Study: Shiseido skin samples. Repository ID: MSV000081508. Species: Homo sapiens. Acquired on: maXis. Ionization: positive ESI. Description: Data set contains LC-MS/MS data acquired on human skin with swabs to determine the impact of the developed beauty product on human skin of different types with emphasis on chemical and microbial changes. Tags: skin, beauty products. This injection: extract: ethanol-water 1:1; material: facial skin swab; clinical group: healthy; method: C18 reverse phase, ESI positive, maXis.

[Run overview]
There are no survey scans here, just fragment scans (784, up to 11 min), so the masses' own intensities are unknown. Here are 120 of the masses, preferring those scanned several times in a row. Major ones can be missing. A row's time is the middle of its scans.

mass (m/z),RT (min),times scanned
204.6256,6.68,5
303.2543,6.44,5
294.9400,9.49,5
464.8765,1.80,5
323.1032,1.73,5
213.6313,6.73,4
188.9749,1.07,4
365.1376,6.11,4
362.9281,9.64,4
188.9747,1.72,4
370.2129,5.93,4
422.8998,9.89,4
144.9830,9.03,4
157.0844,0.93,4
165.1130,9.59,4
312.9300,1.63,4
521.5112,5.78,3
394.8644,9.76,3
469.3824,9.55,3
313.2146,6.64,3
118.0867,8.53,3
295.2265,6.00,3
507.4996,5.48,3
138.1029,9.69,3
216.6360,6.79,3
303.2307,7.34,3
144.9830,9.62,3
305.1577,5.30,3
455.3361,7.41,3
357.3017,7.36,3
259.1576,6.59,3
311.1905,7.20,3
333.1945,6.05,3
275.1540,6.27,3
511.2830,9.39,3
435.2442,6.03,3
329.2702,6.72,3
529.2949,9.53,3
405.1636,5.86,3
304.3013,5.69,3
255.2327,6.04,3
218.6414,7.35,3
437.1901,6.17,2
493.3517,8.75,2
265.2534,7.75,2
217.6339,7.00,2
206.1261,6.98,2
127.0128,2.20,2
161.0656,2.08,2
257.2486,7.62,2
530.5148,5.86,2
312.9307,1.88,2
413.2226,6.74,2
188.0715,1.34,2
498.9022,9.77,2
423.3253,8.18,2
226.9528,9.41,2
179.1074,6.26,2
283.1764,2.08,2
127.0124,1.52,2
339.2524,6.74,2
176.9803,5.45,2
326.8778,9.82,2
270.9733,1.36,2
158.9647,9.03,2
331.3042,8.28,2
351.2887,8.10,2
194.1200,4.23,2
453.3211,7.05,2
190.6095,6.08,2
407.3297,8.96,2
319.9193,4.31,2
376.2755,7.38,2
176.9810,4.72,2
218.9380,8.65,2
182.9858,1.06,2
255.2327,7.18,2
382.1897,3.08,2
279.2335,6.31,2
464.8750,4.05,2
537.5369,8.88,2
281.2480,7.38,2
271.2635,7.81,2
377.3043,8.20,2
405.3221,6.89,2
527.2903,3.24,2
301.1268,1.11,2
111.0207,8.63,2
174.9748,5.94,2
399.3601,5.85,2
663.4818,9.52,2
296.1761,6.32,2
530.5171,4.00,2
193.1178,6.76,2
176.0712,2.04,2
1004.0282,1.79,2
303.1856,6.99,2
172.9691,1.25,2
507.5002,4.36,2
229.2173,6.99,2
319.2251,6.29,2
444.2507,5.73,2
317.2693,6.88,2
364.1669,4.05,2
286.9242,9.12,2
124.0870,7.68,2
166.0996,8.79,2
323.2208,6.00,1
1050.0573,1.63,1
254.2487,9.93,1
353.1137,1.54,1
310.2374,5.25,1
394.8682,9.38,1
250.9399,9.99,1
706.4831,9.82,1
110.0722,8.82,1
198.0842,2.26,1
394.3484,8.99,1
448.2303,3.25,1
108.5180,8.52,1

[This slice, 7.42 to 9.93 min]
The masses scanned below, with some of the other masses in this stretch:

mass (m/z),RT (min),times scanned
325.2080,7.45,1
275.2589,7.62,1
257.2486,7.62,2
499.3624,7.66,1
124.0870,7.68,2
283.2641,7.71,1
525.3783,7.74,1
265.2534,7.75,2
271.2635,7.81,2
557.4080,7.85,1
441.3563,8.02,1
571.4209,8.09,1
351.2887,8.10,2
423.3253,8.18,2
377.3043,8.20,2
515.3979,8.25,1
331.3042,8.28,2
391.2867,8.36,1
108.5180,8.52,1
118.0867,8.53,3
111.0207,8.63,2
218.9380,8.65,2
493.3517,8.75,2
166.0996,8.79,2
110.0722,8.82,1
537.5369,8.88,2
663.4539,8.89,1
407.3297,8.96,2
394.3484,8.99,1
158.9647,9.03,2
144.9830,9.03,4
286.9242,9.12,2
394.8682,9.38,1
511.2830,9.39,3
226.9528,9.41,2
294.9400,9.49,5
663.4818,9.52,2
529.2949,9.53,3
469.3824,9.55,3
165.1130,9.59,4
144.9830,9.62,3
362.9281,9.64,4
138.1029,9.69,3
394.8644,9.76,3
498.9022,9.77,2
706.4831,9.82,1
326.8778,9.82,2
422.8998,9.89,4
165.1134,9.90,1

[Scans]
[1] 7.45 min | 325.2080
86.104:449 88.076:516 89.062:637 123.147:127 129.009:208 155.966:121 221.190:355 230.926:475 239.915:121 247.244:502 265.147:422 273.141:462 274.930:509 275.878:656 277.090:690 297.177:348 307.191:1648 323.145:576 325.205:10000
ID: Precursor loses C2H4 to 297.177.

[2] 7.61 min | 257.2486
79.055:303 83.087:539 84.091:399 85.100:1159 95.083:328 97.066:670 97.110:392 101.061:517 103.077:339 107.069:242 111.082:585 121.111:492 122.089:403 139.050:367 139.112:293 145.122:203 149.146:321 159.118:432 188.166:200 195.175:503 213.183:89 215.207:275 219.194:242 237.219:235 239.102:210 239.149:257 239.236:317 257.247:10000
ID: Tentative composition C16H33O2+. Confidence 0.86. Class: Fatty Acyls.
Chance of each structure for C16H32O2 [M+H]+:
Tetradecyl acetate, CCCCCCCCCCCCCCOC(C)=O (0.21)
Methyl pentadecanoate, CCCCCCCCCCCCCCC(=O)OC (0.09)
Palmitic acid, CCCCCCCCCCCCCCCC(=O)O (0.05)
none of these (0.65)
Peaks:
79.055 C6H7+
83.087 C6H11+
85.100 C6H13+
97.066 C6H9O+
101.061 C5H9O2+
103.077 C5H11O2+
111.082 C7H11O+
139.112 C9H15O+
145.122 C8H17O2+
195.175 C13H23O+
213.183 C13H25O2+ loss of C3H8
239.236 C16H31O+ loss of H2O
257.247 precursor

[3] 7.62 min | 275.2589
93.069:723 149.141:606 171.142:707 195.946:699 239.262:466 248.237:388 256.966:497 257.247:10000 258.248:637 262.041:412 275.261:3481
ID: Ion C16H35O3+, likely [M+H]+ of C16H34O3; structure open. This scan alone may not settle the call. Confidence 0.80.
Peaks:
93.069 C7H9+
257.247 C16H33O2+ loss of H2O
275.261 precursor

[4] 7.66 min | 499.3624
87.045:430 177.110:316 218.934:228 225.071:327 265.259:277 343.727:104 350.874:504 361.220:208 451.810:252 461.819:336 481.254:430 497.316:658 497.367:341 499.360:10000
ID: Composition C26H52NaO7+; not identified further. Another ion of the same compound would help confirm this.

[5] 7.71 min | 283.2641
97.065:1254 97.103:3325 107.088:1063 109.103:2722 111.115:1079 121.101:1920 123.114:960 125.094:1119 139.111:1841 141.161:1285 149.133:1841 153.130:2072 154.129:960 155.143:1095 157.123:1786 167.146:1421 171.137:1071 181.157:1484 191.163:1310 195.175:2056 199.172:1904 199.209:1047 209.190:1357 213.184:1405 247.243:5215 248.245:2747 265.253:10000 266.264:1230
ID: Composition C18H35O2+; not identified further. Confidence 0.99.
Peaks:
97.065 C6H9O+
97.103 C7H13+
109.103 C8H13+
111.115 C8H15+
121.101 C9H13+
139.111 C9H15O+
149.133 C11H17+
155.143 C10H19O+
157.123 C9H17O2+
171.137 C10H19O2+
181.157 C12H21O+
195.175 C13H23O+ loss of C5H12O
209.190 C14H25O+ loss of C4H10O
213.184 C13H25O2+ loss of C5H10
247.243 C18H31+ loss of 2 H2O
265.253 C18H33O+ loss of H2O

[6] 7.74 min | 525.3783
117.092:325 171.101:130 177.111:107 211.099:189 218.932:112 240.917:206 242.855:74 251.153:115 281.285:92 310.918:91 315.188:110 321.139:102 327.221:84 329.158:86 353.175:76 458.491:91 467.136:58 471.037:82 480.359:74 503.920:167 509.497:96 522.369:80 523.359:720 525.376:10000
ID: Composition C28H54NaO7+; not identified further. This scan alone may not settle the call.

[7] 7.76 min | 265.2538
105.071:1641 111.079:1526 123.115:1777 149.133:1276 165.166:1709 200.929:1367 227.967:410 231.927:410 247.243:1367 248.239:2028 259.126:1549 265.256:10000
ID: Precursor loses H2O to 247.243.

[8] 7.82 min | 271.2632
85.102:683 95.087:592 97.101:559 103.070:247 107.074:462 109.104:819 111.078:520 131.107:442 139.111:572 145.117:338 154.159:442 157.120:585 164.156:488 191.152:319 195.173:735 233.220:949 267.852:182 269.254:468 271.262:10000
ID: Tentative composition C17H35O2+. This scan alone may not settle the call.

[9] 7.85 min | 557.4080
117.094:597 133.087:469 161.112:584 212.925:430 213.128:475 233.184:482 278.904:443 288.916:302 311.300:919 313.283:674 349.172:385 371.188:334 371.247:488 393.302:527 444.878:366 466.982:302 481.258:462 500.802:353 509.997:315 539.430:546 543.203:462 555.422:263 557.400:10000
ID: Composition C29H58NaO8+; not identified further. Another ion of the same compound would help confirm this.

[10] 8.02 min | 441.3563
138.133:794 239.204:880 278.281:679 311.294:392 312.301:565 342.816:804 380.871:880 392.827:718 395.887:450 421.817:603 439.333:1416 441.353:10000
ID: Tentative composition C24H50NaO5+. Another ion of the same compound would help confirm this.

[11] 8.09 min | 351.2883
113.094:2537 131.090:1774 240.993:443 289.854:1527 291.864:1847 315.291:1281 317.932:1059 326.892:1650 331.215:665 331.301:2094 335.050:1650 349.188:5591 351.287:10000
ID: Composition C20H40NaO3+; not identified further. Another ion of the same compound would help confirm this. Much of the strong signal is not assigned to this ion.

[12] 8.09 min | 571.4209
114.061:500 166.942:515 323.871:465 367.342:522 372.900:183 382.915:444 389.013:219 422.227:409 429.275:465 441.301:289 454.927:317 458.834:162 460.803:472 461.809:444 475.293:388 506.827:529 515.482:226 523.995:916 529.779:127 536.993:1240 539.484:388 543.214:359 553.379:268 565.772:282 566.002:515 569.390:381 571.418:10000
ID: Tentative composition C30H60NaO8+. Another ion of the same compound would help confirm this.

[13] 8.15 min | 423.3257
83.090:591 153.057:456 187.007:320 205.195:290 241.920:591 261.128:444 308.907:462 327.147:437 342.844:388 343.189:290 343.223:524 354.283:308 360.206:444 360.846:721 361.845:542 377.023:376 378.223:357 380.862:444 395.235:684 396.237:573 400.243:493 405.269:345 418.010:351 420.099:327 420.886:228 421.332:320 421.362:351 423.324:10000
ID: Tentative composition C27H44NaO2+. Another ion of the same compound would help confirm this.

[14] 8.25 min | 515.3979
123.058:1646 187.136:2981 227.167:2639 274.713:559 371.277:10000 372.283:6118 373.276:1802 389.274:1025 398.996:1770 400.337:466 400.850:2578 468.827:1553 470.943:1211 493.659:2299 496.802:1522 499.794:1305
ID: Composition C29H55O7+; not identified further. This scan alone may not settle the call.

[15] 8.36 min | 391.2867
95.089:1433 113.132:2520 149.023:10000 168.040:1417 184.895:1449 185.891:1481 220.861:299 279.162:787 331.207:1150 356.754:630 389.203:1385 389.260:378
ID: Ion C24H39O4+, likely [M+H]+ of C24H38O4; structure open. Confidence 0.86. Class: Benzene and substituted derivatives.
Chance of each structure for C24H38O4 [M+H]+:
Dioctyl Phthalate, CCCCCCCCOC(=O)c1ccccc1C(=O)OCCCCCCCC (0.06)
bis(3-methylheptan-3-yl) benzene-1,2-dicarboxylate, CCCCC(C)(CC)OC(=O)c1ccccc1C(=O)OC(C)(CC)CCCC (0.04)
2-hexadecoxycarbonylbenzoic acid, CCCCCCCCCCCCCCCCOC(=O)c1ccccc1C(=O)O (0.04)
none of these (0.86)
Peaks:
113.132 C8H17+
149.023 C8H5O3+
279.162 C16H23O4+

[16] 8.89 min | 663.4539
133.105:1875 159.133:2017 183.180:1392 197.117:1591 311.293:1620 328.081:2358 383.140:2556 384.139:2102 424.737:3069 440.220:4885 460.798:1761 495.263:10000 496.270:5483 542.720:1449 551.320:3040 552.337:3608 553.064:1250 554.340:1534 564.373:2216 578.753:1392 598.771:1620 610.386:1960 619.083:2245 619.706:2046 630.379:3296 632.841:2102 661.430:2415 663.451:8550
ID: Composition C42H64O4P+; not identified further. This scan alone may not settle the call. Much of the strong signal is not assigned to this ion.

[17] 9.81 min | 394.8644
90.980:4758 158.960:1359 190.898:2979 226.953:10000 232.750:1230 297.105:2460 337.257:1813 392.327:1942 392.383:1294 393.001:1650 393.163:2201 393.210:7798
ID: Likely inorganic or metal-containing ion. Confidence 0.80.

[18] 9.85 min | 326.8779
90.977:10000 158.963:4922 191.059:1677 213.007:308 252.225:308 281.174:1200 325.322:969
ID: Likely salt cluster ion: C2H4O4Cl2F3Na3K+. This scan alone may not settle the call. Confidence 0.95.

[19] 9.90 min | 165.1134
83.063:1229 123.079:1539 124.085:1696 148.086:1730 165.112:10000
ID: Composition C8H13N4+; not identified further. Confidence 0.93.
Peaks:
148.086 C8H10N3+ loss of NH3
165.112 precursor

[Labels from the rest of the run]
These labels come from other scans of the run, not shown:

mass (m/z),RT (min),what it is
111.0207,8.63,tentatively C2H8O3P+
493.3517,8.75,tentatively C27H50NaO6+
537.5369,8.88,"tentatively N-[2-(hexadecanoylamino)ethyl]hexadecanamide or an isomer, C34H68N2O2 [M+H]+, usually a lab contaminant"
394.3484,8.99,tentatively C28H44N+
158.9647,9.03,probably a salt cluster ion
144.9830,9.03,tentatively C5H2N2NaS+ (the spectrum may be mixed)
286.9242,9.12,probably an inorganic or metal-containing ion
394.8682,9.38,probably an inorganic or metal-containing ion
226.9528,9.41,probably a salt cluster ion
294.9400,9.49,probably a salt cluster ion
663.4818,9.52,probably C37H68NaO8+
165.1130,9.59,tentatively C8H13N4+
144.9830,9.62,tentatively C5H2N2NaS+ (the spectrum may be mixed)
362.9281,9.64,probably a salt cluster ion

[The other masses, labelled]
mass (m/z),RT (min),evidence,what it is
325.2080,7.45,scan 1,unassigned
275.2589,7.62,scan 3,probably C16H34O3 [M+H]+
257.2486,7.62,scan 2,tentatively C16H33O2+
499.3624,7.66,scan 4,probably C26H52NaO7+
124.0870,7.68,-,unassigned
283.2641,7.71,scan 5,C18H35O2+
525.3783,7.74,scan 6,probably C28H54NaO7+
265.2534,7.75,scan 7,unassigned
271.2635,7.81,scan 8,tentatively C17H35O2+
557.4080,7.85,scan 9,probably C29H58NaO8+
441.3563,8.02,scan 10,tentatively C24H50NaO5+
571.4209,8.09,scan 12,tentatively C30H60NaO8+
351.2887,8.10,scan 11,probably C20H40NaO3+ (the spectrum may be mixed)
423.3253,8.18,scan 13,tentatively C27H44NaO2+
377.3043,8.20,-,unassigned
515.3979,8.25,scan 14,probably C29H55O7+
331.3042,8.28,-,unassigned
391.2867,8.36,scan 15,probably C24H38O4 [M+H]+
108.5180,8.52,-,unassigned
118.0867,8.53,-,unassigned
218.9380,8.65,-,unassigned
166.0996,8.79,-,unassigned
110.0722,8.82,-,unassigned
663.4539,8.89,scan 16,probably C42H64O4P+ (the spectrum may be mixed)
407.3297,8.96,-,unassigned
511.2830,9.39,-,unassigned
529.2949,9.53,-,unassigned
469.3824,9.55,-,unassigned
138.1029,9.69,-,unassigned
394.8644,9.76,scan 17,probably an inorganic or metal-containing ion
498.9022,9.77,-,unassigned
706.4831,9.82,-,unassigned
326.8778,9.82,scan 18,probably a salt cluster ion
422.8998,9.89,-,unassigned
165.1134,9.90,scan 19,C8H13N4+